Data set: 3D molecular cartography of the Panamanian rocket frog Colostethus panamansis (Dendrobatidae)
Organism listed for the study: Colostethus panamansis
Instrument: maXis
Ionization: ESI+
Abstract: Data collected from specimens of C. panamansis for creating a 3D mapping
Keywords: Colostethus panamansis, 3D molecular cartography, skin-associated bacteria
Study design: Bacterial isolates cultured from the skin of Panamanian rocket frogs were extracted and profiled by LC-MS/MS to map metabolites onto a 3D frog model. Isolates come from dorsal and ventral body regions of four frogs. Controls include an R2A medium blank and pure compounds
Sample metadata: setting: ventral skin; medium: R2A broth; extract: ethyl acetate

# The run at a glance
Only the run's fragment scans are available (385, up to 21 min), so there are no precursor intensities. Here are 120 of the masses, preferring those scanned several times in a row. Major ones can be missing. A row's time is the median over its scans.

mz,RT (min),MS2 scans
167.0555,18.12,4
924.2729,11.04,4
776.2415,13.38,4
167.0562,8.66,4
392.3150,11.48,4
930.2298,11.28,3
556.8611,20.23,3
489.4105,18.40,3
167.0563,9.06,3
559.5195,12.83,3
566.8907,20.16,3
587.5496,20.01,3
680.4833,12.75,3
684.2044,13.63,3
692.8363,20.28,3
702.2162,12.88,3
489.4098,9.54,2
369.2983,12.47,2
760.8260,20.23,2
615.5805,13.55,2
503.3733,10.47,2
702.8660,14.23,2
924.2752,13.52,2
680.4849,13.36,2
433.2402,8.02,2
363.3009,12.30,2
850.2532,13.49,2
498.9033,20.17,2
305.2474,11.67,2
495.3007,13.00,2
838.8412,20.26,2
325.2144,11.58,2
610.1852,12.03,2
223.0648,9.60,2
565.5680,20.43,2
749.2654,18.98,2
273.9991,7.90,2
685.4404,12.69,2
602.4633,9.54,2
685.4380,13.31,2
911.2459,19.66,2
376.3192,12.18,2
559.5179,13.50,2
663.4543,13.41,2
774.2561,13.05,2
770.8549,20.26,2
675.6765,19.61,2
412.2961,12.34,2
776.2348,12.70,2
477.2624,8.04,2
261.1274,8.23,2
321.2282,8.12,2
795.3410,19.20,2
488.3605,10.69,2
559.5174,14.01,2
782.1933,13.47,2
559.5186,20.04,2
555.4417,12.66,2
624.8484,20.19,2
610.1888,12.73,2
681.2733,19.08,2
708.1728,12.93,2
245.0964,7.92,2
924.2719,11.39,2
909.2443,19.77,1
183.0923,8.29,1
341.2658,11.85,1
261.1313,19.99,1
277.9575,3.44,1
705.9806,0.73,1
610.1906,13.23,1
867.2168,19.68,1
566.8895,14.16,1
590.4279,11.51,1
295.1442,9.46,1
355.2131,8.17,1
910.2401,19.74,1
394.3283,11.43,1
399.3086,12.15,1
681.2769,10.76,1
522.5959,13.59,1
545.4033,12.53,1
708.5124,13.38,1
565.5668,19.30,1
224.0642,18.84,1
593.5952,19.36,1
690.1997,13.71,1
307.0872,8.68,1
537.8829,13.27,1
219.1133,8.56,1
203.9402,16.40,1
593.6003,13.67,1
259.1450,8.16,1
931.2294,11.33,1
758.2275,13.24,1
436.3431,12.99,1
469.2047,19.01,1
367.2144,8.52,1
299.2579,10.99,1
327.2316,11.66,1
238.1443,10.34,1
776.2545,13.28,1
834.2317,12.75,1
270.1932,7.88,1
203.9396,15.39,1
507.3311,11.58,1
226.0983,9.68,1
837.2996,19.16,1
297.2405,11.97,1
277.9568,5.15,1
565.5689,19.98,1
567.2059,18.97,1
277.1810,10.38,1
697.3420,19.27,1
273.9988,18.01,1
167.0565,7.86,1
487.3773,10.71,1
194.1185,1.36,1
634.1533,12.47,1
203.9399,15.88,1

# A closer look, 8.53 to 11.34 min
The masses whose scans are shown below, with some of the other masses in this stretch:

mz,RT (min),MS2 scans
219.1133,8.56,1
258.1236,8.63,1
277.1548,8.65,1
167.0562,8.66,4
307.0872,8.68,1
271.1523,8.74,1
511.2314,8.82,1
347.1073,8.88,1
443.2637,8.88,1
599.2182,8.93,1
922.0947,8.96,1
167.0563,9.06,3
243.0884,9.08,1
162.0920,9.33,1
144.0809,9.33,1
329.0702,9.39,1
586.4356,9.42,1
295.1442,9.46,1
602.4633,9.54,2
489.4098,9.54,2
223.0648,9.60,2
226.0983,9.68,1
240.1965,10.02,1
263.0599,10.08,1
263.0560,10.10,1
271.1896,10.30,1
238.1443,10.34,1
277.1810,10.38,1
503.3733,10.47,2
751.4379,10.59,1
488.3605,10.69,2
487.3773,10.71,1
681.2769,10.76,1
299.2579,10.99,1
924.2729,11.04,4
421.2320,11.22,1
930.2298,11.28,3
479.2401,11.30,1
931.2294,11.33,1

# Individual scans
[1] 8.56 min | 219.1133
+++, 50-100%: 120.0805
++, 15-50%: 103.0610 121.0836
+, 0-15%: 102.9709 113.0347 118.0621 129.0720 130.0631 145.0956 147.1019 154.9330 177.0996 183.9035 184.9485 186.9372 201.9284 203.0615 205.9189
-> Likely formula C12H14N2O2 ([M+H]+, ion C12H15N2O2+). (p = 0.93). Likely class: Carboxylic acids and derivatives. A better scan would help confirm this.
Possible structures for C12H14N2O2 [M+H]+ (probability): Cyclo(L-Phe-Ala), CC1NC(=O)C(Cc2ccccc2)NC1=O, p=40%; something else, p=60%
Assigned peaks: 120.0805: C8H10N+ (loss of C4H5NO2); 113.0347: C4H5N2O2+ (loss of C8H10)

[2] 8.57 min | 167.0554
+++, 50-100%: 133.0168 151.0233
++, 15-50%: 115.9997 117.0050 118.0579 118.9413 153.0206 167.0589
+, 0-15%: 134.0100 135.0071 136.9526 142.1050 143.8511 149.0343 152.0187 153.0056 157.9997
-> Tentative composition C5H11O6+. A better scan would help confirm this. Some main peaks are unassigned, so the spectrum may be mixed.

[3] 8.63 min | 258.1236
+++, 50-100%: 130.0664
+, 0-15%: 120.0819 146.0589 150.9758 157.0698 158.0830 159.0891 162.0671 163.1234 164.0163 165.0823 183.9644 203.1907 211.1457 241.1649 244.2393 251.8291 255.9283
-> Tentative composition C14H16N3O2+. (p = 0.66).
Possible structures for C14H15N3O2 [M+H]+ (probability): Indolemycin, CN=C1N=C(O)C(C(C)c2c[nH]c3ccccc23)O1, p=25%; something else, p=75%
Assigned peaks: 162.0671: C8H8N3O+ (loss of C6H8O); 146.0589: C9H8NO+ (loss of C5H8N2O); 130.0664: C9H8N+ (loss of C5H8N2O2); 120.0819: C8H10N+ (loss of C6H6N2O2)

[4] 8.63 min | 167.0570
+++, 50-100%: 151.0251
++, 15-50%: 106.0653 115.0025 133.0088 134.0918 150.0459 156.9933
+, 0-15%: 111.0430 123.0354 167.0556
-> Tentative composition C5H11O6+. A better scan would help confirm this. Some main peaks are unassigned, so the spectrum may be mixed.

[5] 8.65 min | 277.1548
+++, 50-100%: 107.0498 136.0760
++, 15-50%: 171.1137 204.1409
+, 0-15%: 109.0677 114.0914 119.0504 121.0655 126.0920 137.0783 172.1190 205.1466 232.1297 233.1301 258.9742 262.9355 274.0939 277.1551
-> [M+H]+ of C15H20N2O3; probably Cyclo(Tyr-Leu), CC(C)CC1NC(=O)C(Cc2ccc(O)cc2)NC1=O or a near isomer. (p = 0.74). Likely class: Carboxylic acids and derivatives.
Possible structures for C15H20N2O3 [M+H]+ (probability): Cyclo(Tyr-Leu), CC(C)CC1NC(=O)C(Cc2ccc(O)cc2)NC1=O, p=29%; CCC(C)C1NC(=O)C(Cc2ccc(O)cc2)NC1=O, p=16%; something else, p=55%
Assigned peaks: 277.1551: C15H21N2O3+ (precursor); 233.1301: C13H17N2O2+ (loss of C2H4O); 171.1137: C8H15N2O2+ (loss of C7H6O); 136.0760: C8H10NO+ (loss of C7H11NO2); 126.0920: C7H12NO+ (loss of C8H9NO2); 121.0655: C8H9O+ (loss of C7H12N2O2); 119.0504: C8H7O+ (loss of C7H14N2O2); 114.0914: C6H12NO+ (loss of C9H9NO2); 107.0498: C7H7O+ (loss of C8H14N2O2)

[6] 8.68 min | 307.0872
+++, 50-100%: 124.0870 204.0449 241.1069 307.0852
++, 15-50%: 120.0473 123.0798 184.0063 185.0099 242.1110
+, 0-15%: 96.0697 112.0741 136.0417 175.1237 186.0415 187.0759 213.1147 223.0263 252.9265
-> Likely formula C13H14N4O3S ([M+H]+, ion C13H15N4O3S+). (p = 0.80). Likely class: Benzene and substituted derivatives.
Possible structures for C13H14N4O3S [M+H]+ (probability): Cc1cc(C)nc(NS(=O)(=O)c2ccc(NC=O)cc2)n1, p=18%; formylsulfamethin, Cc1cc(NS(=O)(=O)c2ccc(NC=O)cc2)nc(C)n1, p=18%; C=Nc1ccc(S(=O)(=O)Nc2nc(C)cc(C)n2)cc1O (in silico), p=9%; 4-[(4,6-dimethylpyrimidin-2-yl)sulfamoyl]benzamide, Cc1cc(C)nc(NS(=O)(=O)c2ccc(C(N)=O)cc2)n1, p=3%; something else, p=52%
Assigned peaks: 307.0852: C13H15N4O3S+ (precursor); 241.1069: C13H13N4O+ (loss of H2O2S); 223.0263: C8H7N4O2S+ (loss of C5H8O); 213.1147: C12H13N4+ (loss of CH2O3S); 204.0449: C6H10N3O3S+ (loss of C7H5N); 184.0063: C7H6NO3S+ (loss of C6H9N3); 175.1237: C11H15N2+ (loss of C2N2O3S); 136.0417: C4H10NO2S+ (loss of C9H5N3O); 124.0870: C6H10N3+ (loss of C7H5NO3S); 123.0798: C8H11O+ (loss of C5H4N4O2S); 120.0473: C4H10NOS+ (loss of C9H5N3O2)

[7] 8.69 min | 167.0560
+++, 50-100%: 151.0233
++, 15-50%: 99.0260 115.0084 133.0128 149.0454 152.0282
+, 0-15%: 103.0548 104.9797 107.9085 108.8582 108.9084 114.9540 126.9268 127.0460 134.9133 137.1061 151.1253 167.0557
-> Tentative composition C5H11O6+. A better scan would help confirm this. Some main peaks are unassigned, so the spectrum may be mixed.

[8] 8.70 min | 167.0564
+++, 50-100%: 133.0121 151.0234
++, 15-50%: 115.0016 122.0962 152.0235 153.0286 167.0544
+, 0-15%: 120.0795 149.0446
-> Neutral losses: H2O to 149.0446.

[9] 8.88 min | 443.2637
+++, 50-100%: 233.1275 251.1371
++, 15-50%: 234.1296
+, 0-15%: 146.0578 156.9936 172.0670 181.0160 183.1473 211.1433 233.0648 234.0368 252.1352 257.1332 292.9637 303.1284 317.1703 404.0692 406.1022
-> The ion is C22H36N4NaO4+. A better scan would help confirm this. (p = 0.90).
Assigned peaks: 317.1703: C17H26NaO4+ (loss of C5H10N4); 303.1284: C14H20N2NaO4+ (loss of C8H16N2); 257.1332: C20H17+

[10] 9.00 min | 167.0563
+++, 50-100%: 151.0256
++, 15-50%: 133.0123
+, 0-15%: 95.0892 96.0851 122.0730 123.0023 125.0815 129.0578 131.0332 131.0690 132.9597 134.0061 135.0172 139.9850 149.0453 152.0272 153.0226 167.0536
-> Likely formula C5H10O6 ([M+H]+, ion C5H11O6+). A better scan would help confirm this. (p = 0.76).
Assigned peaks: 167.0536: C5H11O6+ (precursor); 151.0256: C4H7O6+ (loss of CH4); 149.0453: C5H9O5+ (loss of H2O); 133.0123: C4H5O5+; 131.0332: C5H7O4+ (loss of 2 H2O)

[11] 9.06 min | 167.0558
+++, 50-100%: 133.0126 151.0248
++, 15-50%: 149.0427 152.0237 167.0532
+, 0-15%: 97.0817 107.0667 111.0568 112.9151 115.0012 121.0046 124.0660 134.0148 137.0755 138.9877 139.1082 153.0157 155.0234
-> Likely formula C5H10O6 ([M+H]+, ion C5H11O6+). A better scan would help confirm this. (p = 0.71).
Assigned peaks: 167.0532: C5H11O6+ (precursor); 151.0248: C4H7O6+ (loss of CH4); 149.0427: C5H9O5+ (loss of H2O); 133.0126: C4H5O5+; 115.0012: C4H3O4+

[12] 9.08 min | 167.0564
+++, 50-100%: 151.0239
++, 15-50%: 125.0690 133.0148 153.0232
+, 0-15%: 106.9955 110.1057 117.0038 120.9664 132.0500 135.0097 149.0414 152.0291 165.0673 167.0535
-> Tentative composition C5H11O6+. A better scan would help confirm this. (p = 0.80).
Assigned peaks: 167.0535: C5H11O6+ (precursor); 151.0239: C4H7O6+ (loss of CH4); 133.0148: C4H5O5+

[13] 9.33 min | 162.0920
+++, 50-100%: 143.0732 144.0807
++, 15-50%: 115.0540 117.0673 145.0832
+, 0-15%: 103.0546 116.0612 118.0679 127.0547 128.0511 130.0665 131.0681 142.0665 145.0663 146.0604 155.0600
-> [M+H]+ of C10H11NO, probably Indole-3-ethanol, OCCc1c[nH]c2ccccc12. (p = 0.76). Likely class: Indoles and derivatives.
Possible structures for C10H11NO [M+H]+ (probability): Indole-3-ethanol, OCCc1c[nH]c2ccccc12, p=76%; something else, p=24%
Assigned peaks: 145.0663: C10H9O+ (loss of NH3); 144.0807: C10H10N+ (loss of H2O); 130.0665: C9H8N+ indolylmethyl (quinolinium); 128.0511: C9H6N+; 127.0547: C10H7+ (loss of H2O + NH3); 115.0540: C9H7+ (loss of CH5NO); 103.0546: C8H7+ (loss of C2H5NO)

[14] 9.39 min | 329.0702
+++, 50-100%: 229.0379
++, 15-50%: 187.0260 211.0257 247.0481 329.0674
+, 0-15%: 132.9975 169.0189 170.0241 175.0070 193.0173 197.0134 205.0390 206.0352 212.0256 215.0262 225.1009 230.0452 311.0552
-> Ranked ion formulas (unconfirmed): C15H13N4O3S+ 0.27.

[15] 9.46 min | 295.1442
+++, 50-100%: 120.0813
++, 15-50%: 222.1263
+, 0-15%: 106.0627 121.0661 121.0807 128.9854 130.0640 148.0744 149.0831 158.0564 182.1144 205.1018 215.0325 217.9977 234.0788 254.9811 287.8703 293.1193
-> Tentative composition C18H19N2O2+. (p = 0.55).
Assigned peaks: 222.1263: C16H16N+ (loss of C2H3NO2); 205.1018: C16H13+ (loss of C2H6N2O2); 148.0744: C9H10NO+ (loss of C9H9NO); 130.0640: C9H8N+ (loss of C9H11NO2); 121.0661: C8H9O+ (loss of C10H10N2O); 120.0813: C8H10N+ (loss of C10H9NO2)

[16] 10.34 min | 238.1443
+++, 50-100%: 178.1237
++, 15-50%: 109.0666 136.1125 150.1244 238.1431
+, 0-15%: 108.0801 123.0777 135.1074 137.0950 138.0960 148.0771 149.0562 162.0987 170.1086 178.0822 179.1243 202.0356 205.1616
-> Likely formula C13H19NO3 ([M+H]+, ion C13H20NO3+). (p = 0.81).
Assigned peaks: 238.1431: C13H20NO3+ (precursor); 178.1237: C11H16NO+ (loss of C2H4O2); 148.0771: C9H10NO+ (loss of C4H10O2); 137.0950: C9H13O+ (loss of C4H7NO2); 136.1125: C9H14N+ (loss of C4H6O3); 109.0666: C7H9O+ (loss of C6H11NO2); 108.0801: C7H10N+ (loss of C6H10O3)

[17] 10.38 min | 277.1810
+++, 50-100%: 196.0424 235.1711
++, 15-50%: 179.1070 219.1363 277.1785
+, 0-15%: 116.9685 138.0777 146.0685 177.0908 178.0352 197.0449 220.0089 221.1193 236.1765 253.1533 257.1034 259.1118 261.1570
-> Tentative composition C17H25O3+. (p = 0.80).
Assigned peaks: 277.1785: C17H25O3+ (precursor); 235.1711: C15H23O2+ (loss of C2H2O); 219.1363: C14H19O2+ (loss of C3H6O); 179.1070: C11H15O2+ (loss of C6H10O)

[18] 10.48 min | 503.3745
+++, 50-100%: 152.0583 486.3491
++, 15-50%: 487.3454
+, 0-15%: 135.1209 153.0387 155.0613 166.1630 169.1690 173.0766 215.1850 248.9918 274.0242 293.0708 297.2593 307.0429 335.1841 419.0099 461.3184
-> Neutral losses: NH3 to 486.3491. Fragments with one fitting formula: 169.1690 C10H21N2+.

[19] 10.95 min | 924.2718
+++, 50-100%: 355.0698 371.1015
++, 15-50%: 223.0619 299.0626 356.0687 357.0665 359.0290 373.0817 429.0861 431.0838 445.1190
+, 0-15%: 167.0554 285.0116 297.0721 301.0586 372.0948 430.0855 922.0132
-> Likely siloxane background ion. (p = 0.95)

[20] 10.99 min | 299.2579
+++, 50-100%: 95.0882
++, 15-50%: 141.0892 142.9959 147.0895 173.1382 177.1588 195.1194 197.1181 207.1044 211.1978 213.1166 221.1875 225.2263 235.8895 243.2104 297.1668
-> Tentative composition C18H35O3+. A better scan would help confirm this.

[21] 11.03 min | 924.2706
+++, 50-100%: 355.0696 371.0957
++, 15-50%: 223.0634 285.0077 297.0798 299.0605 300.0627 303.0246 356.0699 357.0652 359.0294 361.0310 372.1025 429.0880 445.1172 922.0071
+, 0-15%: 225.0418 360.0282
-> Likely siloxane background ion. (p = 0.95)

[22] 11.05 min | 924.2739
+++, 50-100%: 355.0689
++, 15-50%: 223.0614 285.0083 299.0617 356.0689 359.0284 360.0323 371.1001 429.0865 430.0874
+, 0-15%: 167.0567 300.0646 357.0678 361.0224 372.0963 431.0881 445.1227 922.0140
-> Likely siloxane background ion. (p = 0.95)

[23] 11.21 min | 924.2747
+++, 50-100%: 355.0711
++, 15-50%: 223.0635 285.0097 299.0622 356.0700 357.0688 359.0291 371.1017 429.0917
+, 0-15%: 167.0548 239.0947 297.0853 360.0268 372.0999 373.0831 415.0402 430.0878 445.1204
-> Likely siloxane background ion. (p = 0.95)

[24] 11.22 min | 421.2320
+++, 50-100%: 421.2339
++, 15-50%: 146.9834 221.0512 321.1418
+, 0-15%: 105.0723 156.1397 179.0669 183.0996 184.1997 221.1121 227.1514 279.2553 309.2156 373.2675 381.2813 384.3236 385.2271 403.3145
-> Tentatively Tri(butoxyethyl)phosphate, CCCCOCCOP(=O)(OCCOCCCC)OCCOCCCC (C18H39O7P, [M+Na]+). (p = 0.56). Likely class: Organic phosphoric acids and derivatives.
Possible structures for C18H39O7P [M+Na]+ (probability): Tri(butoxyethyl)phosphate, CCCCOCCOP(=O)(OCCOCCCC)OCCOCCCC, p=60%; something else, p=40%
Assigned peaks: 421.2339: C18H39NaO7P+ (precursor); 321.1418: C12H27NaO6P+ (loss of C6H12O); 309.2156: C15H34O4P+ (loss of C3H5NaO3)

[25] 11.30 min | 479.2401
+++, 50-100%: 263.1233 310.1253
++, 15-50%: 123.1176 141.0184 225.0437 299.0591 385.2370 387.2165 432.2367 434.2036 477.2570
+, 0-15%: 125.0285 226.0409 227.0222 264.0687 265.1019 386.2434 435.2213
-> Tentative composition C22H36N2NaO8+. A better scan would help confirm this. (p = 0.72).
Assigned peaks: 385.2370: C19H33N2O6+ (loss of C3H3NaO2); 141.0184: C6H5O4+; 123.1176: C9H15+

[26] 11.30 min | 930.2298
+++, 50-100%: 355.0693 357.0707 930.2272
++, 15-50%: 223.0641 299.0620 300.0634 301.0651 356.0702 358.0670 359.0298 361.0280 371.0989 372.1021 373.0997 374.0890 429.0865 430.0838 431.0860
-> Likely siloxane background ion. A better scan would help confirm this. (p = 0.92)

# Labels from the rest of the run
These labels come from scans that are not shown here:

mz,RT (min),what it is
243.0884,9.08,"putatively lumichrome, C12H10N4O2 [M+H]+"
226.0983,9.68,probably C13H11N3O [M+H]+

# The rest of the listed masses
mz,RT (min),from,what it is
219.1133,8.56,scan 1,probably C12H14N2O2 [M+H]+
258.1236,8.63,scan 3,tentatively C14H16N3O2+
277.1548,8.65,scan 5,"likely Cyclo(Tyr-Leu) or an isomer, C15H20N2O3 [M+H]+"
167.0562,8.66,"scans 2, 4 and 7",tentatively C5H11O6+ (the spectrum may be mixed)
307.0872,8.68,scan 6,probably C13H14N4O3S [M+H]+
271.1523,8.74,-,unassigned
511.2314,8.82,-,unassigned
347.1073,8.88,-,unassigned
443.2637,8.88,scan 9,probably C22H36N4NaO4+
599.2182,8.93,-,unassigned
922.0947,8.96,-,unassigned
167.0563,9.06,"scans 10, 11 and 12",probably C5H10O6 [M+H]+
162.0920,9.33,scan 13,"likely Indole-3-ethanol, C10H11NO [M+H]+"
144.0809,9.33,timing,probably [M+H-H2O]+ of the molecule that gives 162.0920 (likely Indole-3-ethanol)
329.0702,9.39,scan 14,unassigned
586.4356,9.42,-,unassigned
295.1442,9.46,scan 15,tentatively C18H19N2O2+
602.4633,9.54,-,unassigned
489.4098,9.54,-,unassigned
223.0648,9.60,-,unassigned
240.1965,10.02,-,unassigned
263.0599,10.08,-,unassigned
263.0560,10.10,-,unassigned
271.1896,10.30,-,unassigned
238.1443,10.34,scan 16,probably C13H19NO3 [M+H]+
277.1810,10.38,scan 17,tentatively C17H25O3+
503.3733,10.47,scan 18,unassigned
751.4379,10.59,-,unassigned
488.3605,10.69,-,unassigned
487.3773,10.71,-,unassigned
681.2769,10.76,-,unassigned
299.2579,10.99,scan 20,tentatively C18H35O3+
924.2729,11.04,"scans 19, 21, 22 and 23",probably a siloxane background ion
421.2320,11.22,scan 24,"tentatively Tri(butoxyethyl)phosphate, C18H39O7P [M+Na]+, usually a lab contaminant"
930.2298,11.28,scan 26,probably a siloxane background ion
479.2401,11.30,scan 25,tentatively C22H36N2NaO8+
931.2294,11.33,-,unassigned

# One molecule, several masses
- At 9.33 min, 2 masses probably come from one molecule, likely Indole-3-ethanol (C10H11NO): 162.0920 [M+H]+ and 144.0809 [M+H-H2O]+.